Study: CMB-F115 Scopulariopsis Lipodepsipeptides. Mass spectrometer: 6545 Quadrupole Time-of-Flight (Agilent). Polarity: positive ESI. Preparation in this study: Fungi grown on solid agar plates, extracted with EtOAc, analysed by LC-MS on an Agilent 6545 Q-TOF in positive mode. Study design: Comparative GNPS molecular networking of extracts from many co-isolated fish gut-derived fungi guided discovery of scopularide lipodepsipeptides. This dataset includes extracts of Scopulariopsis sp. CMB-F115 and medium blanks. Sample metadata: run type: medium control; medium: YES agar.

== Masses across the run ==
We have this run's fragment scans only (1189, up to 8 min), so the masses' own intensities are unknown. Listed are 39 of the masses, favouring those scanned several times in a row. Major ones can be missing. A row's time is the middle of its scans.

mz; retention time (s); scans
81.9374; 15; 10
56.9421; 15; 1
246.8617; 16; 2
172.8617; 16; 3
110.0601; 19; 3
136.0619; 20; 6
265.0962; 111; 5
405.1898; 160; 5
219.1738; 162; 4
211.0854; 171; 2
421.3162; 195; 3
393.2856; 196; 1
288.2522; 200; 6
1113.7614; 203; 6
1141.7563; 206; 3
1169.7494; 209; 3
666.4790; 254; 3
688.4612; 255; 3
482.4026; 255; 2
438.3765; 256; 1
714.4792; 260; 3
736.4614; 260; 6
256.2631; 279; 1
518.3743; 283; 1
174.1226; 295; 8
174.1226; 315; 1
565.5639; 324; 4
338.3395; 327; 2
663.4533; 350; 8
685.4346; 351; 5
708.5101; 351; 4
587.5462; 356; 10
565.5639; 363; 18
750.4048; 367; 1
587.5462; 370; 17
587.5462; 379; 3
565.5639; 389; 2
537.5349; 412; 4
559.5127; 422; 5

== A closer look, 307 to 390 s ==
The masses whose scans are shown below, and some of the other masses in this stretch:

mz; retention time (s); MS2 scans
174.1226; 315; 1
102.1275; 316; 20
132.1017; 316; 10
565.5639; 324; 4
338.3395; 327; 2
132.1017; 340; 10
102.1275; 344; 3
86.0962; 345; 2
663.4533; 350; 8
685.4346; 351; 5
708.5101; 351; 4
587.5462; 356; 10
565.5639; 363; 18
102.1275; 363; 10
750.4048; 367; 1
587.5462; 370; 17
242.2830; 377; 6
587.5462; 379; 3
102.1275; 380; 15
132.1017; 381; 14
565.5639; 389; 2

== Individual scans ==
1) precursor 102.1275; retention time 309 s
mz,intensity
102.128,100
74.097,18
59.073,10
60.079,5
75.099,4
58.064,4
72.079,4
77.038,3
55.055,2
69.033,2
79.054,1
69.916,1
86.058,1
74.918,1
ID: C6H16N+; most likely C6H15N as [M+H]+. No structure assigned. Confidence 0.95.
Fragment ions: 55.055 C4H7+ | 58.064 C3H8N+ | 74.097 C4H12N+ | 102.128 C6H16N+ (precursor)
Structure candidates for C6H15N [M+H]+, most likely first: Triethylamine, CCN(CC)CC, p=0.36 | hexylamine, CCCCCCN, p=0.09 | methanidyl(pentan-2-yl)azanium, [CH2-][NH2+]C(C)CCC, p=0.08 | none of these, p=0.47

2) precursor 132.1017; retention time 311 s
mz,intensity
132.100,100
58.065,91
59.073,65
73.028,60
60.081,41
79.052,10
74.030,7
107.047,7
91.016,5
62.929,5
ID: Likely Beta-alanine betaine, C[N+](C)(C)CCC(=O)[O-] or a close isomer (C6H13NO2, [M+H]+). Confidence 0.76. Class: Organonitrogen compounds.
Fragment ions: 58.065 C3H8N+ dimethyliminium | 60.081 C3H10N+ protonated trimethylamine | 73.028 C3H5O2+ | 132.100 C6H14NO2+ (precursor)

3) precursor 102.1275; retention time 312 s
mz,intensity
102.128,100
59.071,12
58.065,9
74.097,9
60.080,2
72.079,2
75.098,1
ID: C6H16N+; most likely C6H15N as [M+H]+. No structure assigned. Confidence 0.94. Class: Organonitrogen compounds.
Fragment ions: 58.065 C3H8N+ | 60.080 C3H10N+ | 72.079 C4H10N+ | 74.097 C4H12N+ | 102.128 C6H16N+ (precursor)

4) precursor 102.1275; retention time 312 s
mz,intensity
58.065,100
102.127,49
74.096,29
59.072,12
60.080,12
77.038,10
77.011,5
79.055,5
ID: [M+H]+ of C6H15N; best candidate, uncertain: Triethylamine, CCN(CC)CC. Confidence 0.62.
Fragment ions: 58.065 C3H8N+ | 60.080 C3H10N+ | 74.096 C4H12N+ | 102.127 C6H16N+ (precursor)
Structure candidates for C6H15N [M+H]+, most likely first: Triethylamine, CCN(CC)CC, p=0.62 | none of these, p=0.38

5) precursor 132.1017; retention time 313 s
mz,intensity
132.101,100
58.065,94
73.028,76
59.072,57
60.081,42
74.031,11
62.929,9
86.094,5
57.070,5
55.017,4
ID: Likely Beta-alanine betaine, C[N+](C)(C)CCC(=O)[O-] or a close isomer (C6H13NO2, [M+H]+). Confidence 0.76.
Fragment ions: 55.017 C3H3O+ | 57.070 C4H9+ | 58.065 C3H8N+ dimethyliminium | 60.081 C3H10N+ protonated trimethylamine | 73.028 C3H5O2+ | 132.101 C6H14NO2+ (precursor)

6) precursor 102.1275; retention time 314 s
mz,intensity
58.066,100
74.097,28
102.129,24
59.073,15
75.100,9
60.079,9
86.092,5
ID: [M+H]+ of C6H15N; best candidate, uncertain: Triethylamine, CCN(CC)CC. Confidence 0.61.
Fragment ions: 58.066 C3H8N+ | 60.079 C3H10N+ | 74.097 C4H12N+ | 102.129 C6H16N+ (precursor)
Structure candidates for C6H15N [M+H]+, most likely first: Triethylamine, CCN(CC)CC, p=0.61 | none of these, p=0.39

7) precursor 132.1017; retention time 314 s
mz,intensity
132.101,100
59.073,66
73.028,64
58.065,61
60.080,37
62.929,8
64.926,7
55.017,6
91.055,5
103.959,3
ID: Likely Beta-alanine betaine, C[N+](C)(C)CCC(=O)[O-] or a close isomer (C6H13NO2, [M+H]+). Confidence 0.76. Class: Organonitrogen compounds.
Fragment ions: 55.017 C3H3O+ | 58.065 C3H8N+ dimethyliminium | 60.080 C3H10N+ protonated trimethylamine | 73.028 C3H5O2+ | 132.101 C6H14NO2+ (precursor)

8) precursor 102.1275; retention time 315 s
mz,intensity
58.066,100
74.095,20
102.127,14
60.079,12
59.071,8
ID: [M+H]+ of C6H15N; best candidate, uncertain: Triethylamine, CCN(CC)CC. Confidence 0.62. Class: Organonitrogen compounds.
Fragment ions: 58.066 C3H8N+ | 74.095 C4H12N+ | 102.127 C6H16N+ (precursor)
Structure candidates for C6H15N [M+H]+, most likely first: Triethylamine, CCN(CC)CC, p=0.62 | none of these, p=0.38

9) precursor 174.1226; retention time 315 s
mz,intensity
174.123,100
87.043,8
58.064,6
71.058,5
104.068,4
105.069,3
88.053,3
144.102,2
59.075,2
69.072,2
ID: Low-mass fragments fit 87.043 C4H7O2+, 58.064 C3H8N+.

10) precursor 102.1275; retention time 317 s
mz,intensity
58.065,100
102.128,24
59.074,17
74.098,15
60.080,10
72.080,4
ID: [M+H]+ of C6H15N; best candidate, uncertain: Triethylamine, CCN(CC)CC. Confidence 0.61. Class: Organonitrogen compounds.
Fragment ions: 58.065 C3H8N+ | 60.080 C3H10N+ | 72.080 C4H10N+ | 74.098 C4H12N+ | 102.128 C6H16N+ (precursor)
Structure candidates for C6H15N [M+H]+, most likely first: Triethylamine, CCN(CC)CC, p=0.61 | none of these, p=0.39

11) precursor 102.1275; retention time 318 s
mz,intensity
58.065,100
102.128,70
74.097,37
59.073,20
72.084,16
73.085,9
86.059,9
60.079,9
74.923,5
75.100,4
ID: [M+H]+ of C6H15N; best candidate, uncertain: Triethylamine, CCN(CC)CC. Confidence 0.61. Class: Organonitrogen compounds.
Fragment ions: 58.065 C3H8N+ | 74.097 C4H12N+ | 102.128 C6H16N+ (precursor)
Structure candidates for C6H15N [M+H]+, most likely first: Triethylamine, CCN(CC)CC, p=0.61 | none of these, p=0.39

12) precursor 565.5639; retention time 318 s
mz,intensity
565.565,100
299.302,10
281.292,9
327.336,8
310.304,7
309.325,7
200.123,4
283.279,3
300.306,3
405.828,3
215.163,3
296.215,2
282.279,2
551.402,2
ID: C36H73N2O2+; most likely C36H72N2O2 as [M+H]+. No structure assigned.

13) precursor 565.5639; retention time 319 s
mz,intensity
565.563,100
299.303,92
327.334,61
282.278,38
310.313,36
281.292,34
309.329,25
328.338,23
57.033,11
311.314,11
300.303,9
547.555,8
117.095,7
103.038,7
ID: [M+H]+ of C36H72N2O2; a weak lead is N-[2-(hexadecanoylamino)ethyl]octadecanamide, CCCCCCCCCCCCCCCCCC(=O)NCCNC(=O)CCCCCCCCCCCCCCC or something close to it. Confidence 0.69.
Fragment ions: 57.033 C3H5O+ | 281.292 C18H37N2+ | 282.278 C18H36NO+ | 299.303 C18H39N2O+ | 309.329 C20H41N2+ | 310.313 C20H40NO+ | 327.334 C20H43N2O+ | 547.555 C36H71N2O+ | 565.563 C36H73N2O2+ (precursor)

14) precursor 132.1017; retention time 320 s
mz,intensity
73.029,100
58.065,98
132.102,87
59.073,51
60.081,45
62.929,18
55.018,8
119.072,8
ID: Likely Beta-alanine betaine, C[N+](C)(C)CCC(=O)[O-] or a close isomer (C6H13NO2, [M+H]+). Confidence 0.76. Class: Organonitrogen compounds.
Fragment ions: 55.018 C3H3O+ | 58.065 C3H8N+ dimethyliminium | 60.081 C3H10N+ protonated trimethylamine | 73.029 C3H5O2+ | 132.102 C6H14NO2+ (precursor)

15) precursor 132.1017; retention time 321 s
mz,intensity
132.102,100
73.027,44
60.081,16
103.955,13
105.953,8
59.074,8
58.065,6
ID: C6H14NO2+; most likely C6H13NO2 as [M+H]+. No structure assigned. Confidence 0.73.
Fragment ions: 58.065 C3H8N+ | 60.081 C3H10N+ | 73.027 C3H5O2+ | 132.102 C6H14NO2+ (precursor)

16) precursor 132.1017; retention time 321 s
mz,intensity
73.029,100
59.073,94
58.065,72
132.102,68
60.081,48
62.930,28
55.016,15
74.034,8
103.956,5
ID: Likely Beta-alanine betaine, C[N+](C)(C)CCC(=O)[O-] or a close isomer (C6H13NO2, [M+H]+). Confidence 0.76. Class: Organonitrogen compounds.
Fragment ions: 58.065 C3H8N+ dimethyliminium | 60.081 C3H10N+ protonated trimethylamine | 73.029 C3H5O2+ | 132.102 C6H14NO2+ (precursor)

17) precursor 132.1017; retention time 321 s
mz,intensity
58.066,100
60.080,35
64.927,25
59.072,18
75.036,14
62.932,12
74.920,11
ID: Likely Beta-alanine betaine, C[N+](C)(C)CCC(=O)[O-] or a close isomer (C6H13NO2, [M+H]+). Confidence 0.71. Class: Organonitrogen compounds.
Fragment ions: 58.066 C3H8N+ dimethyliminium | 60.080 C3H10N+ protonated trimethylamine

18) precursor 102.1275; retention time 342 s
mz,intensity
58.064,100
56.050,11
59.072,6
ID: C6H16N+; most likely C6H15N as [M+H]+. No structure assigned. Confidence 0.98. Class: Organonitrogen compounds.
Fragment ions: 58.064 C3H8N+
Structure candidates for C6H15N [M+H]+, most likely first: Triethylamine, CCN(CC)CC, p=0.34 | 1,3-Dimethylbutylamine, CC(C)CC(C)N, p=0.06 | N,N-dimethylbutylamine, CCCCN(C)C, p=0.06 | none of these, p=0.54

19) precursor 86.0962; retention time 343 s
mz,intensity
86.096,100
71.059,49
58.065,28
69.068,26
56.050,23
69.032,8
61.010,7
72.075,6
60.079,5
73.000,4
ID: C5H12N+; most likely C5H11N as [M+H]+. No structure assigned. Confidence 0.99.
Fragment ions: 56.050 C3H6N+ | 58.065 C3H8N+ | 69.068 C5H9+ | 86.096 C5H12N+ (precursor)
Structure candidates for C5H11N [M+H]+, most likely first: Cyclopentylamine, NC1CCCC1, p=0.44 | Piperidine, C1CCNCC1, p=0.11 | 2-ethyl-3-methylaziridine, CCC1NC1C, p=0.06 | none of these, p=0.39

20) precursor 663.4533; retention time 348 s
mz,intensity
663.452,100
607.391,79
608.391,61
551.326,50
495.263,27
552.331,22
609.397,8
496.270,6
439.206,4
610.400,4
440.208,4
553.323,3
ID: [M+H]+ of C42H63O4P, probably Tris(2,4-di-tert-butylphenyl)phosphate, CC(C)(C)c1ccc(OP(=O)(Oc2ccc(C(C)(C)C)cc2C(C)(C)C)Oc2ccc(C(C)(C)C)cc2C(C)(C)C)c(C(C)(C)C)c1. Confidence 0.87. Class: Organic phosphoric acids and derivatives.
Fragment ions: 439.206 C26H32O4P+ | 495.263 C30H40O4P+ | 551.326 C34H48O4P+ | 607.391 C38H56O4P+ | 663.452 C42H64O4P+ (precursor)
Structure candidates for C42H63O4P [M+H]+, most likely first: Tris(2,4-di-tert-butylphenyl)phosphate, CC(C)(C)c1ccc(OP(=O)(Oc2ccc(C(C)(C)C)cc2C(C)(C)C)Oc2ccc(C(C)(C)C)cc2C(C)(C)C)c(C(C)(C)C)c1, p=0.87 | none of these, p=0.13

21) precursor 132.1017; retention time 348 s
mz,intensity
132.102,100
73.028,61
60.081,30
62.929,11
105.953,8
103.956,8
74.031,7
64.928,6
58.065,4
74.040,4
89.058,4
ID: The ion is C6H14NO2+. Confidence 0.92. Class: Organonitrogen compounds.
Fragment ions: 58.065 C3H8N+ | 60.081 C3H10N+ | 73.028 C3H5O2+ | 89.058 C4H9O2+ | 132.102 C6H14NO2+ (precursor)
Structure candidates for C6H14NO2 [M]+, most likely first: 2-formyloxyethyl(trimethyl)azanium, C[N+](C)(C)CCOC=O, p=0.48 | none of these, p=0.52

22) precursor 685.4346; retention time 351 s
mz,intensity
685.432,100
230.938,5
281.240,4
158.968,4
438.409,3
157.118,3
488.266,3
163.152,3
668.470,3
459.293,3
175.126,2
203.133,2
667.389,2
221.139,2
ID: Elutes with scan 20, and the two masses fit one molecule, C42H63O4P, as [M+H]+ there and [M+Na]+ here. The ion is then C42H63NaO4P+.

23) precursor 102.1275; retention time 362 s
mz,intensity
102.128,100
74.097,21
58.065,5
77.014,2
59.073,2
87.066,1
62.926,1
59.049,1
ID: C6H16N+; most likely C6H15N as [M+H]+. No structure assigned. Confidence 0.99. Class: Organonitrogen compounds.
Fragment ions: 58.065 C3H8N+ | 74.097 C4H12N+ | 102.128 C6H16N+ (precursor)
Structure candidates for C6H15N [M+H]+, most likely first: Triethylamine, CCN(CC)CC, p=0.49 | hexylamine, CCCCCCN, p=0.14 | none of these, p=0.37

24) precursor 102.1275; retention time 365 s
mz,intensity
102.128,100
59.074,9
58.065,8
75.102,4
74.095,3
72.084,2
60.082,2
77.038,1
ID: C6H16N+; most likely C6H15N as [M+H]+. No structure assigned. Confidence 0.99. Class: Organonitrogen compounds.
Fragment ions: 58.065 C3H8N+ | 60.082 C3H10N+ | 74.095 C4H12N+ | 102.128 C6H16N+ (precursor)
Structure candidates for C6H15N [M+H]+, most likely first: Triethylamine, CCN(CC)CC, p=0.33 | hexylamine, CCCCCCN, p=0.03 | none of these, p=0.64

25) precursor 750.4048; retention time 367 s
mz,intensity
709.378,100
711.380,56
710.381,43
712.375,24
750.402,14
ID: Tentative formulas, best first: C39H60NO13+, score 0.15.

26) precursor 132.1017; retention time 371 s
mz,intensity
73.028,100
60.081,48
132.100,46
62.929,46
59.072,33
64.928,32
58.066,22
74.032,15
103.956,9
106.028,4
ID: The ion is C6H14NO2+. Confidence 0.92. Class: Organonitrogen compounds.
Fragment ions: 58.066 C3H8N+ | 60.081 C3H10N+ | 73.028 C3H5O2+
Structure candidates for C6H14NO2 [M]+, most likely first: 2-formyloxyethyl(trimethyl)azanium, C[N+](C)(C)CCOC=O, p=0.48 | none of these, p=0.52

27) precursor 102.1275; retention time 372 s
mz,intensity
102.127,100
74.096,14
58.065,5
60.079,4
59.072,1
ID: C6H16N+; most likely C6H15N as [M+H]+. No structure assigned. Confidence 0.95. Class: Organonitrogen compounds.
Fragment ions: 58.065 C3H8N+ | 74.096 C4H12N+ | 102.127 C6H16N+ (precursor)

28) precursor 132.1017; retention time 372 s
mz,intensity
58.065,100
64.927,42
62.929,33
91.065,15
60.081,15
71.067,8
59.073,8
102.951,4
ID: The ion is C6H14NO2+. Confidence 1.00.
Fragment ions: 58.065 C3H8N+ | 60.081 C3H10N+
Structure candidates, most likely first: Beta-alanine betaine, C[N+](C)(C)CCC(=O)[O-] as [M]+, p=0.26 | Alanine betaine, CC(C(=O)[O-])[N+](C)(C)C as [M+H]+, p=0.06 | (3-hydroxy-2-oxopropyl)-trimethylazanium, C[N+](C)(C)CC(=O)CO as [M]+, p=0.06 | (2-methoxy-2-oxoethyl)-trimethylazanium, COC(=O)C[N+](C)(C)C as [M]+, p=0.04 | none of these, p=0.58

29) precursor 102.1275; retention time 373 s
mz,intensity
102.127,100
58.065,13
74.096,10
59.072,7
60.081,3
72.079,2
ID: C6H16N+; most likely C6H15N as [M+H]+. No structure assigned. Confidence 0.98. Class: Organonitrogen compounds.
Fragment ions: 58.065 C3H8N+ | 60.081 C3H10N+ | 72.079 C4H10N+ | 74.096 C4H12N+ | 102.127 C6H16N+ (precursor)

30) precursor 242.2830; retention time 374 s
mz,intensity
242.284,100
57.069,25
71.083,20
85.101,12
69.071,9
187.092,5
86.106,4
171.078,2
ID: The ion is C16H36N+. Confidence 1.00. Class: Organonitrogen compounds.
Fragment ions: 57.069 C4H9+ | 69.071 C5H9+ | 85.101 C6H13+ | 242.284 C16H36N+ (precursor)

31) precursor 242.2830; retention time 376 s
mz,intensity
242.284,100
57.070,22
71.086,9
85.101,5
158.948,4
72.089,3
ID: The ion is C16H36N+. Confidence 1.00. Class: Organonitrogen compounds.
Fragment ions: 57.070 C4H9+ | 71.086 C5H11+ | 85.101 C6H13+ | 242.284 C16H36N+ (precursor)

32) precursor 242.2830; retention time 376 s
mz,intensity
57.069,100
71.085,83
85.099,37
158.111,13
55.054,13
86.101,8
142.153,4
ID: The ion is C16H36N+. Confidence 1.00. Class: Organonitrogen compounds.
Fragment ions: 55.054 C4H7+ | 57.069 C4H9+ | 71.085 C5H11+

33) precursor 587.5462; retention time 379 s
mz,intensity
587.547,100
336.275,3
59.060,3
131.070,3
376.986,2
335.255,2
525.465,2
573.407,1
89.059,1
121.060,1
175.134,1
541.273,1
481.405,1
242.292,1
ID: The ion is C36H72N2NaO2+. This ion alone may not settle the call.

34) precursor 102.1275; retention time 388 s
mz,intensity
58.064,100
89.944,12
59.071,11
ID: C6H16N+; most likely C6H15N as [M+H]+. No structure assigned. Confidence 0.96. Class: Organonitrogen compounds.
Fragment ions: 58.064 C3H8N+
Structure candidates for C6H15N [M+H]+, most likely first: Triethylamine, CCN(CC)CC, p=0.34 | 1,3-Dimethylbutylamine, CC(C)CC(C)N, p=0.08 | Dipropylamine, CCCNCCC, p=0.05 | none of these, p=0.53

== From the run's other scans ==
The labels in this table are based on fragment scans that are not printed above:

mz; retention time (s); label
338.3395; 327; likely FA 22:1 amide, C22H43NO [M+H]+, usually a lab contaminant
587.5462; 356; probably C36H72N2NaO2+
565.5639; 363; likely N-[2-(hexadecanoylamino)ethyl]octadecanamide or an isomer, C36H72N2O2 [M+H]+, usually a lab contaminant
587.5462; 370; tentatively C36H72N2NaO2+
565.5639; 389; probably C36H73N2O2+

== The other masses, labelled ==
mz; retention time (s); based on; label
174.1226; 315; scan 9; not assigned
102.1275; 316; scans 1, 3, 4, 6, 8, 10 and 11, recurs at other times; tentatively Triethylamine, C6H15N [M+H]+, usually a lab contaminant (perhaps background, or a peak's tail)
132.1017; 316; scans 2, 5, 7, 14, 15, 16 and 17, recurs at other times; likely Beta-alanine betaine or an isomer, C6H13NO2 [M+H]+ (perhaps background, or a peak's tail)
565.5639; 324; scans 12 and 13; tentatively N-[2-(hexadecanoylamino)ethyl]octadecanamide or an isomer, C36H72N2O2 [M+H]+, usually a lab contaminant
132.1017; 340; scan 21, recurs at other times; C6H14NO2+ (perhaps background, or a peak's tail)
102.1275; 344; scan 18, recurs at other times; probably C6H15N [M+H]+ (perhaps background, or a peak's tail)
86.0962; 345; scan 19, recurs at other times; probably C5H11N [M+H]+ (perhaps background, or a peak's tail)
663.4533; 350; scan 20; likely Tris(2,4-di-tert-butylphenyl)phosphate, C42H63O4P [M+H]+, usually a lab contaminant
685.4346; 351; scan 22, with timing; probably [M+Na]+ of the molecule that gives 663.4533 (likely Tris(2,4-di-tert-butylphenyl)phosphate), usually a lab contaminant
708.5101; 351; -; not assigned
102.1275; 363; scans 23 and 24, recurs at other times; probably C6H15N [M+H]+ (perhaps background, or a peak's tail)
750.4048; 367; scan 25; not assigned
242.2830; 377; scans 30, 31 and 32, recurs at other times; C16H36N+ (perhaps background, or a peak's tail)
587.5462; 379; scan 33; probably C36H72N2NaO2+
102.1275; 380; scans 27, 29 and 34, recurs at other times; probably C6H15N [M+H]+ (perhaps background, or a peak's tail)
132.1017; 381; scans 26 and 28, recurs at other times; C6H14NO2+ (perhaps background, or a peak's tail)

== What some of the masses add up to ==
- At 350 s, 2 masses probably come from one molecule, likely Tris(2,4-di-tert-butylphenyl)phosphate (C42H63O4P), usually a lab contaminant: 663.4533 [M+H]+ and 685.4346 [M+Na]+.